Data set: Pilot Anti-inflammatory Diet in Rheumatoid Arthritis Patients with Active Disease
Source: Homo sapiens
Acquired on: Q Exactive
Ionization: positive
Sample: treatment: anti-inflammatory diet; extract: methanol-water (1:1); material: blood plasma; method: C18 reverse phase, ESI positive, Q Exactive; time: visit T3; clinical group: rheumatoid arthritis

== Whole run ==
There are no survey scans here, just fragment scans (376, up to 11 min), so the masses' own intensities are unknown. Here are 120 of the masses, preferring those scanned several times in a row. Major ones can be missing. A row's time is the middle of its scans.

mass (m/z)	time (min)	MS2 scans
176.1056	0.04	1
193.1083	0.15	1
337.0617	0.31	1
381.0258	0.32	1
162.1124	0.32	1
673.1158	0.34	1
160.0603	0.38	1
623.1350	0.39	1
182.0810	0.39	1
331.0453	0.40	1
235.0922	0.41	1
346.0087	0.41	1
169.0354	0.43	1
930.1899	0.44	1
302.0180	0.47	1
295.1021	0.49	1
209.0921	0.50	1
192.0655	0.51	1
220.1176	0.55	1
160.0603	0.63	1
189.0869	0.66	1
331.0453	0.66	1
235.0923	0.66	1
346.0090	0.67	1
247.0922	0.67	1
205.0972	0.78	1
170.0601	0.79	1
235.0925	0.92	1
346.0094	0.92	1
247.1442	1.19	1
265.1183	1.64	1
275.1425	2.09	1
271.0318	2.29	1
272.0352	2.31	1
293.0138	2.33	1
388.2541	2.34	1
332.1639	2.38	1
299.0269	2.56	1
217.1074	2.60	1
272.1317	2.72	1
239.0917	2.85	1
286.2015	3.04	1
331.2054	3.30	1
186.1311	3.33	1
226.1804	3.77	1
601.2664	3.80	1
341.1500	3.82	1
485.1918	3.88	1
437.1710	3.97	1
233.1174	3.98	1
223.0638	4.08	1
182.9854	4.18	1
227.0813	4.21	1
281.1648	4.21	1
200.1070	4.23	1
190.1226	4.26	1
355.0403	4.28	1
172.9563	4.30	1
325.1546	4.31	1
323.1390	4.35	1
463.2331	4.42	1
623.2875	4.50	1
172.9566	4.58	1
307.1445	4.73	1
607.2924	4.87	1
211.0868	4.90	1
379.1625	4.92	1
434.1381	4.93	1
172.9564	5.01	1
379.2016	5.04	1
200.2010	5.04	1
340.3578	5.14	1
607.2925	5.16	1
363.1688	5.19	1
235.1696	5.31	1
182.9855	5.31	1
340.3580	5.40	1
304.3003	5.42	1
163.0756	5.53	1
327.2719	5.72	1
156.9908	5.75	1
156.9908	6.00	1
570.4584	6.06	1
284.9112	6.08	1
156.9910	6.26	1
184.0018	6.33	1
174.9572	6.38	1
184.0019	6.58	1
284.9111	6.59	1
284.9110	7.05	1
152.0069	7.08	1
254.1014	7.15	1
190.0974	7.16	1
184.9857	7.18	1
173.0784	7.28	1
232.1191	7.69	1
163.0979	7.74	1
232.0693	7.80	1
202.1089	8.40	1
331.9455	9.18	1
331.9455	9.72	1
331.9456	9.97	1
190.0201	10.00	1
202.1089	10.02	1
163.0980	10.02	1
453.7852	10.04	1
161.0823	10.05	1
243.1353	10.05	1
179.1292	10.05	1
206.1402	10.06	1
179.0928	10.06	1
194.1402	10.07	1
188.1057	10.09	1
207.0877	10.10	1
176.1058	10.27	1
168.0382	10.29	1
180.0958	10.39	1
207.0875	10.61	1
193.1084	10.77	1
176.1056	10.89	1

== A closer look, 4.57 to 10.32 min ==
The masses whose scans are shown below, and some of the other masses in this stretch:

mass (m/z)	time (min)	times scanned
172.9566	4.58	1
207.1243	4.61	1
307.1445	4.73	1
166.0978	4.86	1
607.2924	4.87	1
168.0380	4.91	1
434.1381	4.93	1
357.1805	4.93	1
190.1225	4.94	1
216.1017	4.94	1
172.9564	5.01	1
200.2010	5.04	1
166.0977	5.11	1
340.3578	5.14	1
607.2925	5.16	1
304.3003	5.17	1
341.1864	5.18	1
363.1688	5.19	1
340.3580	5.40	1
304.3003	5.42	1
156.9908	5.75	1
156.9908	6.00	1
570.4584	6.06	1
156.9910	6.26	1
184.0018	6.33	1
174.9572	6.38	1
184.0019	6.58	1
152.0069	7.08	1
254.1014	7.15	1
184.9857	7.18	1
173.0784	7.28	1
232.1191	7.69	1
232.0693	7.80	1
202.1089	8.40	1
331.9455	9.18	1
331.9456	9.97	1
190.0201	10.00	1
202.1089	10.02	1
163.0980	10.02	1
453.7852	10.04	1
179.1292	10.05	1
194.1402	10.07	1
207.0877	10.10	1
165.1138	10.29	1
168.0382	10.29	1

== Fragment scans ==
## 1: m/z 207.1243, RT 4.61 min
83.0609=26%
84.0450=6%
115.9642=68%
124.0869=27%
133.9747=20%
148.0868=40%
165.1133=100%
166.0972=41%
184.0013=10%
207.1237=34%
Composition C10H15N4O+; not identified further. (p = 0.95).
Peak formulas, by exact mass:
207.1237: C10H15N4O+ (precursor)
166.0972: C8H12N3O+ loss of C2H3N
165.1133: C8H13N4+ loss of C2H2O
148.0868: C8H10N3+ loss of C2H5NO
124.0869: C6H10N3+ loss of C4H5NO
84.0450: C4H6NO+
83.0609: C4H7N2+

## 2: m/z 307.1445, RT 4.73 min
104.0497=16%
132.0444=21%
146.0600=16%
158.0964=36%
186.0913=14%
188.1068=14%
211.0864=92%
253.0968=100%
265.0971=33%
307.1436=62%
Ion C19H19N2O2+, likely [M+H]+ of C19H18N2O2; structure open. (p = 0.97).
Peak formulas, by exact mass:
307.1436: C19H19N2O2+ (precursor)
265.0971: C16H13N2O2+ loss of C3H6
253.0968: C15H13N2O2+ loss of C4H6
211.0864: C13H11N2O+ loss of C6H8O
188.1068: C12H14NO+
186.0913: C12H12NO+
158.0964: C11H12N+
146.0600: C9H8NO+
132.0444: C8H6NO+
104.0497: C7H6N+
Ranked candidates for C19H18N2O2 [M+H]+:
4-[(E)-but-2-enyl]-1,2-diphenylpyrazolidine-3,5-dione, CC=CCC1C(=O)N(c2ccccc2)N(c2ccccc2)C1=O: 25%
something else: 75%

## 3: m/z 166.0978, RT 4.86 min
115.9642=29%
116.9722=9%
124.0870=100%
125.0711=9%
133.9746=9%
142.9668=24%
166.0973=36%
Ion C8H12N3O+, likely [M+H]+ of C8H11N3O; structure open. (p = 0.91).
Peak formulas, by exact mass:
166.0973: C8H12N3O+ (precursor)
125.0711: C6H9N2O+ loss of C2H3N
124.0870: C6H10N3+ loss of C2H2O

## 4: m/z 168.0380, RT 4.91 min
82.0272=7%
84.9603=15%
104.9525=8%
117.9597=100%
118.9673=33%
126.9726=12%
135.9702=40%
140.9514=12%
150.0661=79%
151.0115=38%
Neutral losses: NH3 to 151.0115.

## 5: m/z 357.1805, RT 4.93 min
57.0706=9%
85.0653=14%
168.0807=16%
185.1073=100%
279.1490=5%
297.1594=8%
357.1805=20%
Formula C20H24N2O4 ([M+H]+), rings plus double bonds: 10. No structure assigned.
Peak formulas, by exact mass:
357.1805: C20H25N2O4+ (precursor)
297.1594: C18H21N2O2+ loss of C2H4O2
279.1490: C18H19N2O+ loss of C2H6O3
185.1073: C12H13N2+
168.0807: C12H10N+
85.0653: C5H9O+
57.0706: C4H9+

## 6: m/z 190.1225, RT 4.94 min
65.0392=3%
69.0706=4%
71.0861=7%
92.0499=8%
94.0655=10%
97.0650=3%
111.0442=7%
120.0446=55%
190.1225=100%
Composition C12H16NO+; not identified further. (p = 0.99). Likely class: Benzene and substituted derivatives.
Peak formulas, by exact mass:
190.1225: C12H16NO+ (precursor)
120.0446: C7H6NO+ loss of C5H10
97.0650: C6H9O+ loss of C6H7N
94.0655: C6H8N+ loss of C6H8O
92.0499: C6H6N+ loss of C6H10O
71.0861: C5H11+
69.0706: C5H9+
65.0392: C5H5+

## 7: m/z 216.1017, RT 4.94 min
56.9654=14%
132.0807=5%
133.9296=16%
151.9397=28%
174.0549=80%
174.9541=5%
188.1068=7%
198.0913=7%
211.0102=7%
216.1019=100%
Composition C13H14NO2+; not identified further. (p = 0.98).
Peak formulas, by exact mass:
216.1019: C13H14NO2+ (precursor)
198.0913: C13H12NO+ loss of H2O
188.1068: C12H14NO+ loss of CO
174.0549: C10H8NO2+ loss of C3H6
132.0807: C9H10N+ loss of C4H4O2

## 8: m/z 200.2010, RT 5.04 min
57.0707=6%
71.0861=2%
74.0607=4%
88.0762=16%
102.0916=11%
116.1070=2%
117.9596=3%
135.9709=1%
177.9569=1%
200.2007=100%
Ion C12H26NO+, likely [M+H]+ of C12H25NO; structure open. (p = 0.97). Likely class: Fatty Acyls.
Peak formulas, by exact mass:
200.2007: C12H26NO+ (precursor)
116.1070: C6H14NO+ loss of C6H12
102.0916: C5H12NO+ loss of C7H14
88.0762: C4H10NO+
74.0607: C3H8NO+
71.0861: C5H11+
57.0707: C4H9+
Ranked candidates for C12H25NO [M+H]+:
Dodecanamide, CCCCCCCCCCCC(N)=O: 38%
N,N-Dimethyldecanamide, CCCCCCCCCC(=O)N(C)C: 6%
something else: 56%

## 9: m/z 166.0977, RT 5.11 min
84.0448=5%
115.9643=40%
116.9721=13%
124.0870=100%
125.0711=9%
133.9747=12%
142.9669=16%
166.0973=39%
Ion C8H12N3O+, likely [M+H]+ of C8H11N3O; structure open. (p = 0.92).
Peak formulas, by exact mass:
166.0973: C8H12N3O+ (precursor)
125.0711: C6H9N2O+ loss of C2H3N
124.0870: C6H10N3+ loss of C2H2O
84.0448: C4H6NO+ loss of C4H6N2

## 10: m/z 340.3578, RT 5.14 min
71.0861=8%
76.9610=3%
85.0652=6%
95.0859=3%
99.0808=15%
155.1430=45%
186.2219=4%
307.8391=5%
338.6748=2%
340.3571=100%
Composition C22H46NO+; not identified further. (p = 0.99).
Peak formulas, by exact mass:
340.3571: C22H46NO+ (precursor)
186.2219: C12H28N+
155.1430: C10H19O+
99.0808: C6H11O+
95.0859: C7H11+
85.0652: C5H9O+
71.0861: C5H11+

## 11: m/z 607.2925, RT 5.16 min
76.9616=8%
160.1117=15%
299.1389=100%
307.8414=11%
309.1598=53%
Best ion formula, uncertain: C36H39N4O5+. (p = 0.74). Likely class: Azoles.
Peak formulas, by exact mass:
309.1598: C19H21N2O2+
299.1389: C17H19N2O3+
160.1117: C11H14N+

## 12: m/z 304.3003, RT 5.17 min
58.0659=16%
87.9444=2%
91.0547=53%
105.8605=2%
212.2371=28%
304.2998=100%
[M]+ of C21H38N: Benzododecinium, CCCCCCCCCCCC[N+](C)(C)Cc1ccccc1, or an isomer much like it. (p = 0.97). Likely class: Benzene and substituted derivatives.
Peak formulas, by exact mass:
304.2998: C21H38N+ (precursor)
212.2371: C14H30N+ loss of C7H8
91.0547: C7H7+
58.0659: C3H8N+

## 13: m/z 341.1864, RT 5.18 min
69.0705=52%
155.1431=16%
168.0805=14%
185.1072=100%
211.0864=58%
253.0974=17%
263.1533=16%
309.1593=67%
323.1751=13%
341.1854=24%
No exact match. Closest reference: Bumadizone, CCCCC(C(=O)O)C(=O)N(Nc1ccccc1)c1ccccc1 ([M+H]+ 327.1703), shifted by +14.0157 (+CH2). Ion C20H25N2O3+, neutral C20H24N2O3. Probably one more CH2 (methylated form or homolog); the site is not known. The link is tentative.
Peak formulas, by exact mass:
341.1854: C20H25N2O3+ (precursor)
323.1751: C20H23N2O2+ loss of H2O
309.1593: C19H21N2O2+ loss of CH4O
263.1533: C18H19N2+ loss of C2H6O3
253.0974: C15H13N2O2+ loss of C5H12O
211.0864: C13H11N2O+
185.1072: C12H13N2+
168.0805: C12H10N+
69.0705: C5H9+

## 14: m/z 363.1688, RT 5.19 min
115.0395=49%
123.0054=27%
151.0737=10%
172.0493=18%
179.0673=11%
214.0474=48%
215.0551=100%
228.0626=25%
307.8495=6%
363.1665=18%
Elutes with scan 13, and together they fit one molecule, C20H24N2O3, as [M+H]+ there and [M+Na]+ here. So this ion is probably C20H24N2NaO3+.
Peak formulas, by exact mass:
363.1665: C20H24N2NaO3+ (precursor)
228.0626: C11H11NNaO3+
215.0551: C10H10NNaO3+•
214.0474: C10H9NNaO3+
179.0673: C8H12NaO3+
172.0493: C9H9NaO2+•
151.0737: C7H12NaO2+
123.0054: C4H4NaO3+
115.0395: C5H7O3+
Ranked candidates for C20H24N2O3 [M+Na]+:
CCCCC(C(=O)OC)C(=O)N(Nc1ccccc1)c1ccccc1 (in silico): 7%
2-[anilino(phenyl)carbamoyl]-2-methylhexanoic acid, CCCCC(C)(C(=O)O)C(=O)N(Nc1ccccc1)c1ccccc1: 4%
something else: 89%

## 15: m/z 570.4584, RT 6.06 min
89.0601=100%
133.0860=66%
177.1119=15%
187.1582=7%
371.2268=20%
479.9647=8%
Ion C29H64NO9+, likely [M+NH4]+ of C29H60O9; structure open. (p = 0.95). Likely class: Organooxygen compounds.
Peak formulas, by exact mass:
371.2268: C16H35O9+
177.1119: C8H17O4+
133.0860: C6H13O3+
89.0601: C4H9O2+
Ranked candidates for C29H60O9 [M+NH4]+:
CCCCCCCCCCCC(C)OCCOCCOCCOCCOCCOCCOCCOCCO: 26%
CCCCCCCCCCCCCOCCOCCOCCOCCOCCOCCOCCOCCO: 14%
CCCCCCCCCCC(CC)OCCOCCOCCOCCOCCOCCOCCOCCO (in silico): 4%
CCCCCCC(CCCCCC)OCCOCCOCCOCCOCCOCCOCCOCCO (in silico): 3%
something else: 53%

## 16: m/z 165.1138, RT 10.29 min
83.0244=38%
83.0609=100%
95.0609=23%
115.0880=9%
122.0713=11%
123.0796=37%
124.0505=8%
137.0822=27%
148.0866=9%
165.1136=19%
Best ion formula, uncertain: C8H13N4+. (p = 0.81).
Peak formulas, by exact mass:
165.1136: C8H13N4+ (precursor)
148.0866: C8H10N3+ loss of NH3
137.0822: C6H9N4+ loss of C2H4
123.0796: C6H9N3+•
122.0713: C6H8N3+ loss of C2H5N
95.0609: C5H7N2+ loss of C3H6N2
83.0609: C4H7N2+ loss of C4H6N2

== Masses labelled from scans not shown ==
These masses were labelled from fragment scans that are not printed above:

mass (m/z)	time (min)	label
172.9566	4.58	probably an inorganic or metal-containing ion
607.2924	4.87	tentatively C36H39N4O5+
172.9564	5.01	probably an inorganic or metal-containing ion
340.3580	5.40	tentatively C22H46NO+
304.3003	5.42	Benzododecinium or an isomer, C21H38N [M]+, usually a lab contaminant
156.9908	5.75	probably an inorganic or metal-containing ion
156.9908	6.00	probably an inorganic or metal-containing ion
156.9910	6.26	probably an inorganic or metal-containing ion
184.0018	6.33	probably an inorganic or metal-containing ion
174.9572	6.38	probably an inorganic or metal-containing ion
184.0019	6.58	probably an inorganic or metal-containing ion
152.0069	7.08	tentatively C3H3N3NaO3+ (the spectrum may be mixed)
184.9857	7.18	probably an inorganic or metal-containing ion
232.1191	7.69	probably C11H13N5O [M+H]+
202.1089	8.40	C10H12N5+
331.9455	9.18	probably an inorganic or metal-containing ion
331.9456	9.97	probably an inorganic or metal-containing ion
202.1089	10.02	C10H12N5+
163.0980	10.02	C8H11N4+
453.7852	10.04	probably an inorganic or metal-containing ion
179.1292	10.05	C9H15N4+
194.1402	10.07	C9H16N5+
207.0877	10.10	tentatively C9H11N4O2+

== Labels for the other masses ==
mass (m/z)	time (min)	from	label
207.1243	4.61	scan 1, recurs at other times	C10H15N4O+ (perhaps background, or a peak's tail)
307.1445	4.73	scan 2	probably C19H18N2O2 [M+H]+
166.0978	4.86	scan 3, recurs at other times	probably C8H11N3O [M+H]+ (perhaps background, or a peak's tail)
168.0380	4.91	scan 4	not assigned
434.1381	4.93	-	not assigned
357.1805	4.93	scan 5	probably C20H24N2O4 [M+H]+
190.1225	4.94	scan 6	C12H16NO+
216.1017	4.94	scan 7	C13H14NO2+
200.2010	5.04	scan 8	probably C12H25NO [M+H]+
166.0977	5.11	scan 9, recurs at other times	probably C8H11N3O [M+H]+ (perhaps background, or a peak's tail)
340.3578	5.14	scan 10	C22H46NO+
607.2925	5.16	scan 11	tentatively C36H39N4O5+
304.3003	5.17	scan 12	Benzododecinium or an isomer, C21H38N [M]+, usually a lab contaminant
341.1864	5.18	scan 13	probably C20H24N2O3 [M+H]+
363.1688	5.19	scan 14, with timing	probably [M+Na]+ of the molecule that gives 341.1864 (C20H24N2O3)
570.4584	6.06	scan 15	probably C29H60O9 [M+NH4]+
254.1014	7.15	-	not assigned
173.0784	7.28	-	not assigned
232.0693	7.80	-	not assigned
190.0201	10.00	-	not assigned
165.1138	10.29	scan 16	tentatively C8H13N4+
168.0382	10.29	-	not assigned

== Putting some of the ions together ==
- At 5.18 min, 2 masses probably come from one molecule, C20H24N2O3: 341.1864 [M+H]+ and 363.1688 [M+Na]+.